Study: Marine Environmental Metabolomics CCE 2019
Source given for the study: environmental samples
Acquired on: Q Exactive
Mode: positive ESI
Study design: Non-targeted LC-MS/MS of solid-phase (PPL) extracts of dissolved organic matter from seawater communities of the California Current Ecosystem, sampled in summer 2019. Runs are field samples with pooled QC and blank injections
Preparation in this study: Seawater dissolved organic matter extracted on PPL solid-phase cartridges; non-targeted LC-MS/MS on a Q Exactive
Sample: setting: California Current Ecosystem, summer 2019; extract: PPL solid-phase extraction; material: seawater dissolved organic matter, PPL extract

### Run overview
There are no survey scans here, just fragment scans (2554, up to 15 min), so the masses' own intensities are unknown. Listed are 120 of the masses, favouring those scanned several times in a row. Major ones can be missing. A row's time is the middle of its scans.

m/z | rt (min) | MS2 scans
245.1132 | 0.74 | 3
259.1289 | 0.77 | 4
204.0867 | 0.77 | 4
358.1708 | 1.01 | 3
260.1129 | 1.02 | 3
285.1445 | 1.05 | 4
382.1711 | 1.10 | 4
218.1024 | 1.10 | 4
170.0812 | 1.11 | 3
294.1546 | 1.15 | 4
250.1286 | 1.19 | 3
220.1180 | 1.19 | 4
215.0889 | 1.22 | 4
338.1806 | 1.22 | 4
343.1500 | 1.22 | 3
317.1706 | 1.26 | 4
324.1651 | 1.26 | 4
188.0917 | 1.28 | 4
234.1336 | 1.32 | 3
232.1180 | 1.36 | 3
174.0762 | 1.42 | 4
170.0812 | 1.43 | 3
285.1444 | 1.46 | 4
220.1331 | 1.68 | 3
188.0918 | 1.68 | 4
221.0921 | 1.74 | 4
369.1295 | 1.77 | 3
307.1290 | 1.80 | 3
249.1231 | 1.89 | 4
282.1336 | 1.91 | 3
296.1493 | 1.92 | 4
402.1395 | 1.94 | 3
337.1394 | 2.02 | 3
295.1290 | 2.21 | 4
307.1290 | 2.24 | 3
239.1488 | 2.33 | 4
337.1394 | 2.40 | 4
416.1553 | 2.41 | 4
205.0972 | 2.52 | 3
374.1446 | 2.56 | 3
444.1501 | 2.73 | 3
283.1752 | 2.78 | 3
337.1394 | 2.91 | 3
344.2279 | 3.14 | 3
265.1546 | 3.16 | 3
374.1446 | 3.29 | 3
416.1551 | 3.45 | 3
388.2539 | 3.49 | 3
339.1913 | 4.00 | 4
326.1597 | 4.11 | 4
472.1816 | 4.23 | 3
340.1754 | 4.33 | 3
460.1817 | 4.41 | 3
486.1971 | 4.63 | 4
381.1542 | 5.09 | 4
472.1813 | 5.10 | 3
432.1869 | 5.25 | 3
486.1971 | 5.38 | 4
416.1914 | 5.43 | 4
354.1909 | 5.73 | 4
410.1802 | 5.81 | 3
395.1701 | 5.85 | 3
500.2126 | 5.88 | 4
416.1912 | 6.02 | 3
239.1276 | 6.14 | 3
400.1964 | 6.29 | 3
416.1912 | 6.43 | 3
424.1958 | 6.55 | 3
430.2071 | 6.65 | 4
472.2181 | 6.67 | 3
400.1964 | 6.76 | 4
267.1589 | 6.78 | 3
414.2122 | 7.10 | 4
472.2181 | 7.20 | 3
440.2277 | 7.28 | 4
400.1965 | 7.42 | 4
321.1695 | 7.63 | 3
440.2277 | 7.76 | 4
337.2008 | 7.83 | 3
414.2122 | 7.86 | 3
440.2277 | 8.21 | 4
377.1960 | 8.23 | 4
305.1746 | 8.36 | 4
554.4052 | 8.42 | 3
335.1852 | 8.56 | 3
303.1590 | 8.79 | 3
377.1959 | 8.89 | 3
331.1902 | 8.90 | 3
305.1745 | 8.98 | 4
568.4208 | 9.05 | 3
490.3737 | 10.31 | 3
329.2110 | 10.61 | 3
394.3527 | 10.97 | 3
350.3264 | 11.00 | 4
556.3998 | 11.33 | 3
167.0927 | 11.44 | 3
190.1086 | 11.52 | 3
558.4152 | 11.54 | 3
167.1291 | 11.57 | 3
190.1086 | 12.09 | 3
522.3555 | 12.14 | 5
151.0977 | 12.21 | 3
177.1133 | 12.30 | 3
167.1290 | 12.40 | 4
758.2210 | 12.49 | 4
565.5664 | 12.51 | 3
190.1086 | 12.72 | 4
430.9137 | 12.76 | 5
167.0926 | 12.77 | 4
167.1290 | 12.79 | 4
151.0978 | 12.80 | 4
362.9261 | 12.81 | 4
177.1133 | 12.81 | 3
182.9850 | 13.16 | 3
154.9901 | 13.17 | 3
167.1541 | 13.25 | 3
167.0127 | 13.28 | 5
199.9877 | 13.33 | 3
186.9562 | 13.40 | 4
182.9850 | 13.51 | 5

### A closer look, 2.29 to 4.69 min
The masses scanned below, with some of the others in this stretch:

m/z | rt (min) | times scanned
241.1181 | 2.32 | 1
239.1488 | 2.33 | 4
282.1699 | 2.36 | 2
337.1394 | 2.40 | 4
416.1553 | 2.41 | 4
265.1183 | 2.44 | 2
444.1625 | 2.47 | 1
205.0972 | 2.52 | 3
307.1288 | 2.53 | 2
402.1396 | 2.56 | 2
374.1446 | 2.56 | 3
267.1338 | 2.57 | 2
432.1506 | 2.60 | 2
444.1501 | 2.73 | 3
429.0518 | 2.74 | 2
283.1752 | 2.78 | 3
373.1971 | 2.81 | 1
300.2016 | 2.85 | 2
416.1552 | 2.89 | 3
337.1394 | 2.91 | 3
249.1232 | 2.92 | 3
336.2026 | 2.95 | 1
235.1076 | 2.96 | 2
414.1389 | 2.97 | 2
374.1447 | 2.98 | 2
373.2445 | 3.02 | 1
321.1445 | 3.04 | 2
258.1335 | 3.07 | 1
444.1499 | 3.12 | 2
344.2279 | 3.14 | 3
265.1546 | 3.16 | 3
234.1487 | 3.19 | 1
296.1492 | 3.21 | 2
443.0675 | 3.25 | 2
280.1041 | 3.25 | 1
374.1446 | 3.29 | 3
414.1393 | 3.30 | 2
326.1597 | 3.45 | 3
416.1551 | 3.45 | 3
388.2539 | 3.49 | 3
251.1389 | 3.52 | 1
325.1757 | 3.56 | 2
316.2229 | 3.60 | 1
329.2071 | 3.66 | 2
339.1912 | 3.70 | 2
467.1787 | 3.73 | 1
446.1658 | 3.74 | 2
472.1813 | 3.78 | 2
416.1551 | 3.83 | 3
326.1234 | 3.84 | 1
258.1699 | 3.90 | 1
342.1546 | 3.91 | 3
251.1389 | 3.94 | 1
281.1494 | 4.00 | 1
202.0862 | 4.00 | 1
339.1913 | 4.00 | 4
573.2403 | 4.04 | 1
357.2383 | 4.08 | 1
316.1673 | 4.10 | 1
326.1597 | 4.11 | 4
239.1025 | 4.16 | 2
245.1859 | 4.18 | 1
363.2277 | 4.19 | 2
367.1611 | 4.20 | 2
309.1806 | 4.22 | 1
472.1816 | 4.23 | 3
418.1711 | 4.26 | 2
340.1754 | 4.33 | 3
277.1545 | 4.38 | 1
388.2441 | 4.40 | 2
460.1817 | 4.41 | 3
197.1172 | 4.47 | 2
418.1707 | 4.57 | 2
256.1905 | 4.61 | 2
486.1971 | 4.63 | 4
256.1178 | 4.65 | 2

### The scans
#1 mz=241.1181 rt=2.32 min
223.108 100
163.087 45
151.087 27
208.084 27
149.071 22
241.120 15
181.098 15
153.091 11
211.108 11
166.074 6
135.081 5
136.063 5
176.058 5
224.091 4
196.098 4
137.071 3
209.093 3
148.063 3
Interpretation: Ion C11H17N2O4+, likely [M+H]+ of C11H16N2O4; structure open. Estimated probability 0.98. Likely class: Benzene and substituted derivatives.
Peak formulas, by exact mass:
135.081 C9H11O+
149.071 C8H9N2O+ (C3H8O3 lost)
151.087 C8H11N2O+ (C3H6O3 lost)
153.091 C9H13O2+ (C2H4N2O2 lost)
163.087 C9H11N2O+ (C2H6O3 lost)
181.098 C9H13N2O2+ (C2H4O2 lost)
208.084 C10H12N2O3+•
211.108 C10H15N2O3+ (CH2O lost)
223.108 C11H15N2O3+ (H2O lost)
241.120 C11H17N2O4+ precursor

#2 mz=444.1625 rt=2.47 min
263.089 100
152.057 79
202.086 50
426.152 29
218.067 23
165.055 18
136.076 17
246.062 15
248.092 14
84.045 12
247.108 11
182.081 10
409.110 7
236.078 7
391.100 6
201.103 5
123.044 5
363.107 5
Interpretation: Ion C19H22N7O6+, likely [M+H]+ of C19H21N7O6; structure open. Estimated probability 0.95. Likely class: Carboxylic acids and derivatives.
Peak formulas, by exact mass:
84.045 C4H6NO+
123.044 C7H7O2+
136.076 C8H10NO+
165.055 C9H9O3+
182.081 C9H12NO3+
201.103 C12H13N2O+
202.086 C12H12NO2+
236.078 C9H10N5O3+
246.062 C10H8N5O3+
247.108 C13H15N2O3+
263.089 C10H11N6O3+

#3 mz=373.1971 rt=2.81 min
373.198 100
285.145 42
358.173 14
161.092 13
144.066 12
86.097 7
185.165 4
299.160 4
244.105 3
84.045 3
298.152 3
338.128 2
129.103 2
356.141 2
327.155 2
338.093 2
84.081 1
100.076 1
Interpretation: Ion C17H29N2O7+, likely [M+H]+ of C17H28N2O7; structure open. Estimated probability 0.96. Likely class: Carboxylic acids and derivatives.
Peak formulas, by exact mass:
84.045 C4H6NO+
86.097 C5H12N+
129.103 C6H13N2O+
144.066 C6H10NO3+
161.092 C6H13N2O3+
185.165 C10H21N2O+
285.145 C13H21N2O5+ (C4H8O2 lost)
299.160 C14H23N2O5+ (C3H6O2 lost)
373.198 C17H29N2O7+ precursor

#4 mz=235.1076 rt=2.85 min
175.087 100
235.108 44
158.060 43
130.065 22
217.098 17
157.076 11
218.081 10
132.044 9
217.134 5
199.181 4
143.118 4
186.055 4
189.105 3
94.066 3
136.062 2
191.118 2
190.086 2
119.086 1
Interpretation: Ion C12H15N2O3+, likely [M+H]+ of C12H14N2O3; structure open. Estimated probability 0.92.
Peak formulas, by exact mass:
130.065 C9H8N+
132.044 C8H6NO+
157.076 C10H9N2+ (C2H6O3 lost)
158.060 C10H8NO+ (C2H7NO2 lost)
175.087 C10H11N2O+ (C2H4O2 lost)
217.098 C12H13N2O2+ (H2O lost)
218.081 C12H12NO3+ (NH3 lost)
235.108 C12H15N2O3+ precursor
Candidates for C12H14N2O3 [M+H]+, with the chance of each:
COC(=O)C(N)CC1C(=O)Nc2ccccc21 (in silico), p=15%
COC(=O)CC1c2ccccc2NC(=O)C1N, p=5%
COC(=O)C1CC2c3ccccc3NOC2N1, p=5%
COC(=O)C1CC2(O)c3ccccc3NC2N1, p=5%
something else, p=70%

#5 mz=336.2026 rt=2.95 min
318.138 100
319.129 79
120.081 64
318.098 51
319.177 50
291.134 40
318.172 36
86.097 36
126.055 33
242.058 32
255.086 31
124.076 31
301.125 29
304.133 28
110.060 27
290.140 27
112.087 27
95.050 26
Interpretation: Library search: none. No formula scored well. Neutral losses: NH3 to 319.177. Small ions: 126.055 C6H8NO2+, 124.076 C7H10NO+, 120.081 C8H10N+, 112.087 C5H10N3+, 110.060 C6H8NO+, 95.050 C6H7O+, 86.097 C5H12N+. Commonly read as 120.081 (phenylalanine immonium), 86.097 (leucine or isoleucine immonium), though other structures fit.

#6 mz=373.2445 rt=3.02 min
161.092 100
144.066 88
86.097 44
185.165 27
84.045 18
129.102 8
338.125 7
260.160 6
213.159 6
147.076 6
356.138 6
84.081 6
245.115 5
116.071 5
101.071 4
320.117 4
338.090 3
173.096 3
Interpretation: Ion C17H33N4O5+, likely [M+H]+ of C17H32N4O5; structure open. Estimated probability 0.97.
Peak formulas, by exact mass:
84.045 C4H6NO+
84.081 C5H10N+
86.097 C5H12N+
101.071 C4H9N2O+
116.071 C5H10NO2+
129.102 C6H13N2O+
144.066 C6H10NO3+
147.076 C5H11N2O3+
161.092 C6H13N2O3+
185.165 C10H21N2O+
213.159 C11H21N2O2+
245.115 C10H17N2O5+

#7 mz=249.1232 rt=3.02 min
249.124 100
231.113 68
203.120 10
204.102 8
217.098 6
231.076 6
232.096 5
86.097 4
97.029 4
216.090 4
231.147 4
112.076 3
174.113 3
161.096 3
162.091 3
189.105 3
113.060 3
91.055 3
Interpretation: Composition C13H17N2O3+; not identified further. A better scan would help confirm this. Estimated probability 0.98.
Peak formulas, by exact mass:
86.097 C5H12N+
91.055 C7H7+
97.029 C5H5O2+
112.076 C6H10NO+
113.060 C6H9O2+
161.096 C11H13O+ (C2H4N2O2 lost)
162.091 C10H12NO+ (C3H5NO2 lost)
204.102 C12H14NO2+ (CH3NO lost)
217.098 C12H13N2O2+ (CH4O lost)
231.113 C13H15N2O2+ (H2O lost)
249.124 C13H17N2O3+ precursor

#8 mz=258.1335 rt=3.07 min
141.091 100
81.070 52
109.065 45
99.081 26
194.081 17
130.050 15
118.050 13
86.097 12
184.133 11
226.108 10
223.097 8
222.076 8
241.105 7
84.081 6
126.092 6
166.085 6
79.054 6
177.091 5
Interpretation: Ion C12H20NO5+, likely [M+H]+ of C12H19NO5; structure open. Estimated probability 0.89.
Peak formulas, by exact mass:
79.054 C6H7+
81.070 C6H9+
84.081 C5H10N+
86.097 C5H12N+
99.081 C6H11O+
109.065 C7H9O+
118.050 C4H8NO3+
126.092 C7H12NO+
130.050 C5H8NO3+
141.091 C8H13O2+
177.091 C11H13O2+
184.133 C10H18NO2+ (C2H2O3 lost)
194.081 C10H12NO3+
223.097 C12H15O4+ (H2O + NH3 lost)
226.108 C11H16NO4+ (CH4O lost)

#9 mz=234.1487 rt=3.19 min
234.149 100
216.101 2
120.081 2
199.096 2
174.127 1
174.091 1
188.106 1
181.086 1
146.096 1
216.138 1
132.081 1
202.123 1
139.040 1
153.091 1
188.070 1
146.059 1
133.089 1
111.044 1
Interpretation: Best ion formula, uncertain: C14H20NO2+. Estimated probability 0.81.
Peak formulas, by exact mass:
111.044 C6H7O2+
120.081 C8H10N+
132.081 C9H10N+
146.096 C10H12N+ (C4H8O2 lost)
153.091 C9H13O2+ (C5H7N lost)
174.127 C12H16N+ (C2H4O2 lost)
202.123 C13H16NO+ (CH4O lost)
216.138 C14H18NO+ (H2O lost)
234.149 C14H20NO2+ precursor

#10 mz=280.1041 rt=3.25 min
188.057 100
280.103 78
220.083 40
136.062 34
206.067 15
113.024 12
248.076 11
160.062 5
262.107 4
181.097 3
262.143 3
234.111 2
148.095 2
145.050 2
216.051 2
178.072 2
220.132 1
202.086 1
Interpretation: Ion C11H14N5O4+, likely [M+H]+ of C11H13N5O4; structure open. Estimated probability 0.97. Likely class: Carboxylic acids and derivatives.
Peak formulas, by exact mass:
113.024 C5H5O3+
188.057 C8H6N5O+ (C3H8O3 lost)
206.067 C8H8N5O2+ (C3H6O2 lost)
280.103 C11H14N5O4+ precursor
Candidates for C11H13N5O4 [M+H]+, with the chance of each:
COC(=O)CC(Nc1ncnc2nc[nH]c12)C(=O)OC (in silico), p=17%
something else, p=83%

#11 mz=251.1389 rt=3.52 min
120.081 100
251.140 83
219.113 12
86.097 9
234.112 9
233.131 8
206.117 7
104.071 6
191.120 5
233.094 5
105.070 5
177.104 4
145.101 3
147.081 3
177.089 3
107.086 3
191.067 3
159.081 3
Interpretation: Composition C13H19N2O3+; not identified further. Estimated probability 1.00. Likely class: Carboxylic acids and derivatives.
Peak formulas, by exact mass:
86.097 C5H12N+
104.071 C4H10NO2+
105.070 C8H9+
120.081 C8H10N+
177.104 C10H13N2O+ (C3H6O2 lost)
206.117 C12H16NO2+ (CH3NO lost)
219.113 C12H15N2O2+ (CH4O lost)
234.112 C13H16NO3+ (NH3 lost)
251.140 C13H19N2O3+ precursor

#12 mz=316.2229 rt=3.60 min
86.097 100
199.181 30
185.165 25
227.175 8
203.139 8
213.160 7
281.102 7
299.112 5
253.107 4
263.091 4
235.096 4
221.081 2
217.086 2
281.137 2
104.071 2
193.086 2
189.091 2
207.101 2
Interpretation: Ion C15H30N3O4+, likely [M+H]+ of C15H29N3O4; structure open. Estimated probability 0.96. Likely class: Polypeptides.
Peak formulas, by exact mass:
86.097 C5H12N+
185.165 C10H21N2O+
199.181 C11H23N2O+
203.139 C9H19N2O3+
213.160 C11H21N2O2+
227.175 C12H23N2O2+ (C3H7NO2 lost)

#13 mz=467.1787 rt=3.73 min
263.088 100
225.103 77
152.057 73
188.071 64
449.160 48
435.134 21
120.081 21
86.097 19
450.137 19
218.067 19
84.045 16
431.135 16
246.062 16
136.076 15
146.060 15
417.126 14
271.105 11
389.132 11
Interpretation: Ion C21H23N8O5+, likely [M+H]+ of C21H22N8O5; structure open. Estimated probability 0.77.
Peak formulas, by exact mass:
84.045 C4H6NO+
86.097 C5H12N+
120.081 C8H10N+
136.076 C8H10NO+
146.060 C9H8NO+
152.057 C5H6N5O+
188.071 C11H10NO2+
225.103 C14H13N2O+
246.062 C8H6N8O2+•
389.132 C15H17N8O5+ (C6H6 lost)
431.135 C21H17N7O4+•

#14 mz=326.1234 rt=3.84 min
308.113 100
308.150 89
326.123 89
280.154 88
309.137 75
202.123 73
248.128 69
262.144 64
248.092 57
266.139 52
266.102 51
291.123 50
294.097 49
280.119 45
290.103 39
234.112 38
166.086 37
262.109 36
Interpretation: Composition C15H20NO7+; not identified further. Estimated probability 0.96.
Peak formulas, by exact mass:
166.086 C9H12NO2+
202.123 C13H16NO+
234.112 C13H16NO3+ (C2H4O4 lost)
248.092 C13H14NO4+ (C2H6O3 lost)
248.128 C14H18NO3+ (CH2O4 lost)
262.109 C14H16NO4+ (CH2O2 + H2O lost)
266.102 C13H16NO5+ (C2H4O2 lost)
280.119 C14H18NO5+ (CH2O2 lost)
290.103 C15H16NO5+ (2 H2O lost)
294.097 C14H16NO6+ (CH4O lost)
308.113 C15H18NO6+ (H2O lost)
326.123 C15H20NO7+ precursor

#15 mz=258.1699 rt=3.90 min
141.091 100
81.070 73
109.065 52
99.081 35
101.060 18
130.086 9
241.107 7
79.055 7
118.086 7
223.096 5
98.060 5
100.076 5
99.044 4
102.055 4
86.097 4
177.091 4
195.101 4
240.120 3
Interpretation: Composition C13H24NO4+; not identified further. Estimated probability 0.99.
Peak formulas, by exact mass:
79.055 C6H7+
81.070 C6H9+
98.060 C5H8NO+
99.044 C5H7O2+
99.081 C6H11O+
100.076 C5H10NO+
101.060 C5H9O2+
102.055 C4H8NO2+
109.065 C7H9O+
118.086 C5H12NO2+
130.086 C6H12NO2+
141.091 C8H13O2+

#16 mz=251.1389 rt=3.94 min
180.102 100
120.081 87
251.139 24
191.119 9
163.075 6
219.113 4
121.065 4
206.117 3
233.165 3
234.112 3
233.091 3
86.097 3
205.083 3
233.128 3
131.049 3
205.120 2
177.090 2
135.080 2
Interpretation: Tentatively COC(=O)C(Cc1ccccc1)NC(=O)C(C)N or a related isomer (C13H18N2O3, [M+H]+). Estimated probability 0.63. Likely class: Carboxylic acids and derivatives.
Peak formulas, by exact mass:
120.081 C8H10N+
121.065 C8H9O+
163.075 C10H11O2+ (C3H8N2O lost)
180.102 C10H14NO2+ (C3H5NO lost)
191.119 C11H15N2O+ (C2H4O2 lost)
219.113 C12H15N2O2+ (CH4O lost)
251.139 C13H19N2O3+ precursor

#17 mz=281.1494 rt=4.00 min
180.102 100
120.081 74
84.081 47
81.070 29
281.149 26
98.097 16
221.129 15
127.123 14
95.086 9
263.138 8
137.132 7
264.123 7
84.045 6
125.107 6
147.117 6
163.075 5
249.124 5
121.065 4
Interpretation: Ion C14H21N2O4+, likely [M+H]+ of C14H20N2O4; structure open. Estimated probability 0.86. Likely class: Carboxylic acids and derivatives.
Peak formulas, by exact mass:
81.070 C6H9+
84.045 C4H6NO+
84.081 C5H10N+
95.086 C7H11+
98.097 C6H12N+
120.081 C8H10N+
121.065 C8H9O+
125.107 C7H13N2+
127.123 C7H15N2+
137.132 C10H17+
147.117 C11H15+
163.075 C10H11O2+
180.102 C10H14NO2+
221.129 C12H17N2O2+ (C2H4O2 lost)
249.124 C13H17N2O3+ (CH4O lost)
281.149 C14H21N2O4+ precursor

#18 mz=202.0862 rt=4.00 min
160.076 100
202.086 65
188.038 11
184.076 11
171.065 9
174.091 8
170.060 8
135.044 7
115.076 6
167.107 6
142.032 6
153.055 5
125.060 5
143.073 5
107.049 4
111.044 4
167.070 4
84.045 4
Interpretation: Composition C12H12NO2+; not identified further. Estimated probability 0.99.
Peak formulas, by exact mass:
107.049 C7H7O+ (C5H5NO lost)
111.044 C6H7O2+ (C6H5N lost)
125.060 C7H9O2+ (C5H3N lost)
135.044 C8H7O2+ (C4H5N lost)
160.076 C10H10NO+ (C2H2O lost)
170.060 C11H8NO+ (CH4O lost)
184.076 C12H10NO+ (H2O lost)
202.086 C12H12NO2+ precursor

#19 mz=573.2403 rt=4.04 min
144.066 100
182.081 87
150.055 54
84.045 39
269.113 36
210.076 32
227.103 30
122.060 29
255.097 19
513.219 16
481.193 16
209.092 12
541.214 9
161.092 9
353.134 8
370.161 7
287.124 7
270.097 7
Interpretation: Composition C24H37N4O12+; not identified further. Estimated probability 0.91. Likely class: Carboxylic acids and derivatives.
Peak formulas, by exact mass:
84.045 C4H6NO+
122.060 C7H8NO+
144.066 C6H10NO3+
150.055 C8H8NO2+
161.092 C6H13N2O3+
182.081 C9H12NO3+
209.092 C10H13N2O3+
210.076 C10H12NO4+
227.103 C10H15N2O4+
255.097 C11H15N2O5+
481.193 C21H29N4O9+ (C3H8O3 lost)
513.219 C22H33N4O10+ (C2H4O2 lost)

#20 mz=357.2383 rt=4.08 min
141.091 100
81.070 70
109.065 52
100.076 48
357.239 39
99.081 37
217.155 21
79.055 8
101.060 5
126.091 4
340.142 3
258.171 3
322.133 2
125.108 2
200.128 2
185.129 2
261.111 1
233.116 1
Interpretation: Composition C18H33N2O5+; not identified further. Estimated probability 0.93.
Peak formulas, by exact mass:
79.055 C6H7+
81.070 C6H9+
99.081 C6H11O+
100.076 C5H10NO+
101.060 C5H9O2+
109.065 C7H9O+
126.091 C7H12NO+
141.091 C8H13O2+
217.155 C10H21N2O3+
357.239 C18H33N2O5+ precursor

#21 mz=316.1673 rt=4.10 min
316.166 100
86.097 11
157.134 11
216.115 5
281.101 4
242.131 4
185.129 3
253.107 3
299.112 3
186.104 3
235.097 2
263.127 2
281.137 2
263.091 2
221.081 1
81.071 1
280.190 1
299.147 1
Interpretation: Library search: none. No formula scored well. Small ions: 157.134 C8H17N2O+, 86.097 C5H12N+, 81.071 C6H9+. Commonly read as 86.097 (leucine or isoleucine immonium), though other structures fit.

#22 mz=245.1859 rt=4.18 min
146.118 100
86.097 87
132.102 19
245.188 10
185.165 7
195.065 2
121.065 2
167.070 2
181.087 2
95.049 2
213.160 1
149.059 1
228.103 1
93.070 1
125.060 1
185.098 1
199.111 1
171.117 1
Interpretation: Ion C12H25N2O3+, likely [M+H]+ of C12H24N2O3; structure open. Estimated probability 0.99. Likely class: Carboxylic acids and derivatives.
Peak formulas, by exact mass:
86.097 C5H12N+
132.102 C6H14NO2+
146.118 C7H16NO2+ (C5H9NO lost)
185.165 C10H21N2O+ (C2H4O2 lost)
245.188 C12H25N2O3+ precursor
Candidates for C12H24N2O3 [M+H]+, with the chance of each:
COC(=O)C(CC(C)C)NC(=O)C(N)C(C)C, p=12%
something else, p=88%

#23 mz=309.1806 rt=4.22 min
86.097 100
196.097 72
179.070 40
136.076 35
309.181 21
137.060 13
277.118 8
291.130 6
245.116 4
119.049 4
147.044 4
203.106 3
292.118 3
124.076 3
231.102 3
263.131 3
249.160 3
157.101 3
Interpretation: Ion C16H25N2O4+, likely [M+H]+ of C16H24N2O4; structure open. Estimated probability 0.99. Likely class: Carboxylic acids and derivatives.
Peak formulas, by exact mass:
86.097 C5H12N+
119.049 C8H7O+
136.076 C8H10NO+
137.060 C8H9O2+
147.044 C9H7O2+
179.070 C10H11O3+
196.097 C10H14NO3+
309.181 C16H25N2O4+ precursor
Candidates for C16H24N2O4 [M+H]+, with the chance of each:
COC(=O)C(Cc1ccc(O)cc1)NC(=O)C(N)CC(C)C, p=18%
something else, p=82%

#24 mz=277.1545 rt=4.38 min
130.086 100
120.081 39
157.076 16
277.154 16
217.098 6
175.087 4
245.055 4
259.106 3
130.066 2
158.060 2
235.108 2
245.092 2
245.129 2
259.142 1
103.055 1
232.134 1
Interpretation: Composition C15H21N2O3+; not identified further. Estimated probability 0.98. Likely class: Carboxylic acids and derivatives.
Peak formulas, by exact mass:
120.081 C8H10N+
130.086 C6H12NO2+
157.076 C10H9N2+
175.087 C10H11N2O+
217.098 C12H13N2O2+ (C3H8O lost)
277.154 C15H21N2O3+ precursor

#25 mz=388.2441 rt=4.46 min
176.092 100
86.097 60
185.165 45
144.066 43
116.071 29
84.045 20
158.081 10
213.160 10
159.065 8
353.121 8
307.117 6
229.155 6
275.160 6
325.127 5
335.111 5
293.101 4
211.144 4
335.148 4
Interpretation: Ion C18H34N3O6+, likely [M+H]+ of C18H33N3O6; structure open. Estimated probability 0.99.
Peak formulas, by exact mass:
84.045 C4H6NO+
86.097 C5H12N+
116.071 C5H10NO2+
144.066 C6H10NO3+
158.081 C7H12NO3+
159.065 C7H11O4+
176.092 C7H14NO4+
185.165 C10H21N2O+
211.144 C11H19N2O2+
213.160 C11H21N2O2+
229.155 C11H21N2O3+

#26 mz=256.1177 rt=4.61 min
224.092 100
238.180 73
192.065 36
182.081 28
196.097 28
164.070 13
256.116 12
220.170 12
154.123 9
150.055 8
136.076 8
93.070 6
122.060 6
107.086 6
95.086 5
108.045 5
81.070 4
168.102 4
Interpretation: Ion C12H18NO5+, likely [M+H]+ of C12H17NO5; structure open. Estimated probability 0.90.
Peak formulas, by exact mass:
81.070 C6H9+
93.070 C7H9+
95.086 C7H11+
107.086 C8H11+
108.045 C6H6NO+
122.060 C7H8NO+
136.076 C8H10NO+
150.055 C8H8NO2+
154.123 C9H16NO+
164.070 C9H10NO2+ (C3H8O3 lost)
182.081 C9H12NO3+ (C3H6O2 lost)
192.065 C10H10NO3+
196.097 C10H14NO3+ (C2H4O2 lost)
224.092 C11H14NO4+ (CH4O lost)
256.116 C12H18NO5+ precursor
Candidates for C12H17NO5 [M+H]+, with the chance of each:
COC(=O)CCC1(C)C=C(CC(=O)OC)NC1=O, p=8%
COC(=O)C=C1CNC(=O)C1(C)CCC(=O)OC, p=6%
COC(=O)CCC1C(=O)NC2(C)OC(=O)CC12C, p=4%
something else, p=82%

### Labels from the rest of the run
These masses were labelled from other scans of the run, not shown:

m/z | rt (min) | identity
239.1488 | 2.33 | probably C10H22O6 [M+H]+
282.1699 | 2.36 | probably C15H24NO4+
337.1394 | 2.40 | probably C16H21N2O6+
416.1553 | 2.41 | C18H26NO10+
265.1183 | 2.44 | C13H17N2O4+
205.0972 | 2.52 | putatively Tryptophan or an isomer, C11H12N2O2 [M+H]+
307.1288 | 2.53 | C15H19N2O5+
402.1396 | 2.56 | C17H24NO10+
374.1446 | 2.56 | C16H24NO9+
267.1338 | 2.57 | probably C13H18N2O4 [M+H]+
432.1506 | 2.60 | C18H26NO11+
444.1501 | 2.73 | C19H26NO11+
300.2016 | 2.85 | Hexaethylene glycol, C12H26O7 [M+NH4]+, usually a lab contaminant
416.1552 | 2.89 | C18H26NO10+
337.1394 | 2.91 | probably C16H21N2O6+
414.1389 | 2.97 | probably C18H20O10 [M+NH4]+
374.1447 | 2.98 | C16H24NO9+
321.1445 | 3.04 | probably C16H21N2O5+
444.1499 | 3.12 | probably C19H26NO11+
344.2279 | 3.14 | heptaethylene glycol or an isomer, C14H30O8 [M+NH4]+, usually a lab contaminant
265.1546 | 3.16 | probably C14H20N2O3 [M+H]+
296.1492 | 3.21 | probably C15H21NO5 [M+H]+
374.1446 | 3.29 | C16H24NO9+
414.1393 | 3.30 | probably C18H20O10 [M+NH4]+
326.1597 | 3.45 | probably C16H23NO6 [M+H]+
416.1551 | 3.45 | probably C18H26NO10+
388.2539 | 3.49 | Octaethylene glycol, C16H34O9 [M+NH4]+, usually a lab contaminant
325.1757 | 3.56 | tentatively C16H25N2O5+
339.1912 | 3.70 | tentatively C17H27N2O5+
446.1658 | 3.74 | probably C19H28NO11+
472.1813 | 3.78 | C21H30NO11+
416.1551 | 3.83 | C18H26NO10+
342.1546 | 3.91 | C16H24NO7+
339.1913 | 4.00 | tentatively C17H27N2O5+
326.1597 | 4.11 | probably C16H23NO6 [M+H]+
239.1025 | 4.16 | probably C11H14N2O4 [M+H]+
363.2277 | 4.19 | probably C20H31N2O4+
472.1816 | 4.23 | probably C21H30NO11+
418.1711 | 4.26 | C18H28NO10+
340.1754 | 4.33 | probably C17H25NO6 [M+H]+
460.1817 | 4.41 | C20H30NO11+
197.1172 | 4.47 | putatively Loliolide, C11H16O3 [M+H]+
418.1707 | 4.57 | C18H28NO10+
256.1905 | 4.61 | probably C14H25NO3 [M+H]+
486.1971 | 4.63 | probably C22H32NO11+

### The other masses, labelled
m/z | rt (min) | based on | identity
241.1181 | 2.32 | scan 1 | probably C11H16N2O4 [M+H]+
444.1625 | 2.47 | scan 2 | probably C19H21N7O6 [M+H]+
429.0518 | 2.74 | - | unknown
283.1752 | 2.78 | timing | probably [M+H]+ of the molecule that gives 300.2016 (Hexaethylene glycol), usually a lab contaminant
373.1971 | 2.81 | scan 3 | probably C17H28N2O7 [M+H]+
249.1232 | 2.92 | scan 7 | probably C13H17N2O3+
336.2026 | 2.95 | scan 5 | unknown
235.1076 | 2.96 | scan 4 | probably C12H14N2O3 [M+H]+
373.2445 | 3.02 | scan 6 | probably C17H32N4O5 [M+H]+
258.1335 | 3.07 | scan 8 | probably C12H19NO5 [M+H]+
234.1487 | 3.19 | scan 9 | tentatively C14H20NO2+
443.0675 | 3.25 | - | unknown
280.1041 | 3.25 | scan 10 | probably C11H13N5O4 [M+H]+
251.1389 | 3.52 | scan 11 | C13H19N2O3+
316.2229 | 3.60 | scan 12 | probably C15H29N3O4 [M+H]+
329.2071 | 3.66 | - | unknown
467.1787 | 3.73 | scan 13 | probably C21H22N8O5 [M+H]+
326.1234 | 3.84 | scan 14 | C15H20NO7+
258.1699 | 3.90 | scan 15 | C13H24NO4+
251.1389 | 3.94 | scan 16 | tentatively COC(=O)C(Cc1ccccc1)NC(=O)C(C)N or an isomer, C13H18N2O3 [M+H]+
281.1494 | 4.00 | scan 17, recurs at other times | probably C14H20N2O4 [M+H]+ (perhaps background, or a peak's tail)
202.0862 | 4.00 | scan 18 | C12H12NO2+
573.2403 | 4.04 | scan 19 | C24H37N4O12+
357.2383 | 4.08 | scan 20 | C18H33N2O5+
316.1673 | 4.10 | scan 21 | unknown
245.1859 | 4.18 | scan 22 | probably C12H24N2O3 [M+H]+
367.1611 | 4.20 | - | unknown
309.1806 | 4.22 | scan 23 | probably C16H24N2O4 [M+H]+
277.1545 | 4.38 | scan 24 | C15H21N2O3+
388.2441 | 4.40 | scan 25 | probably C18H33N3O6 [M+H]+
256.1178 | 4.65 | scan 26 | probably C12H17NO5 [M+H]+

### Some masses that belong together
- At 2.85 min, 2 masses probably come from one molecule, Hexaethylene glycol (C12H26O7), usually a lab contaminant: 300.2016 [M+NH4]+ and 283.1752 [M+H]+.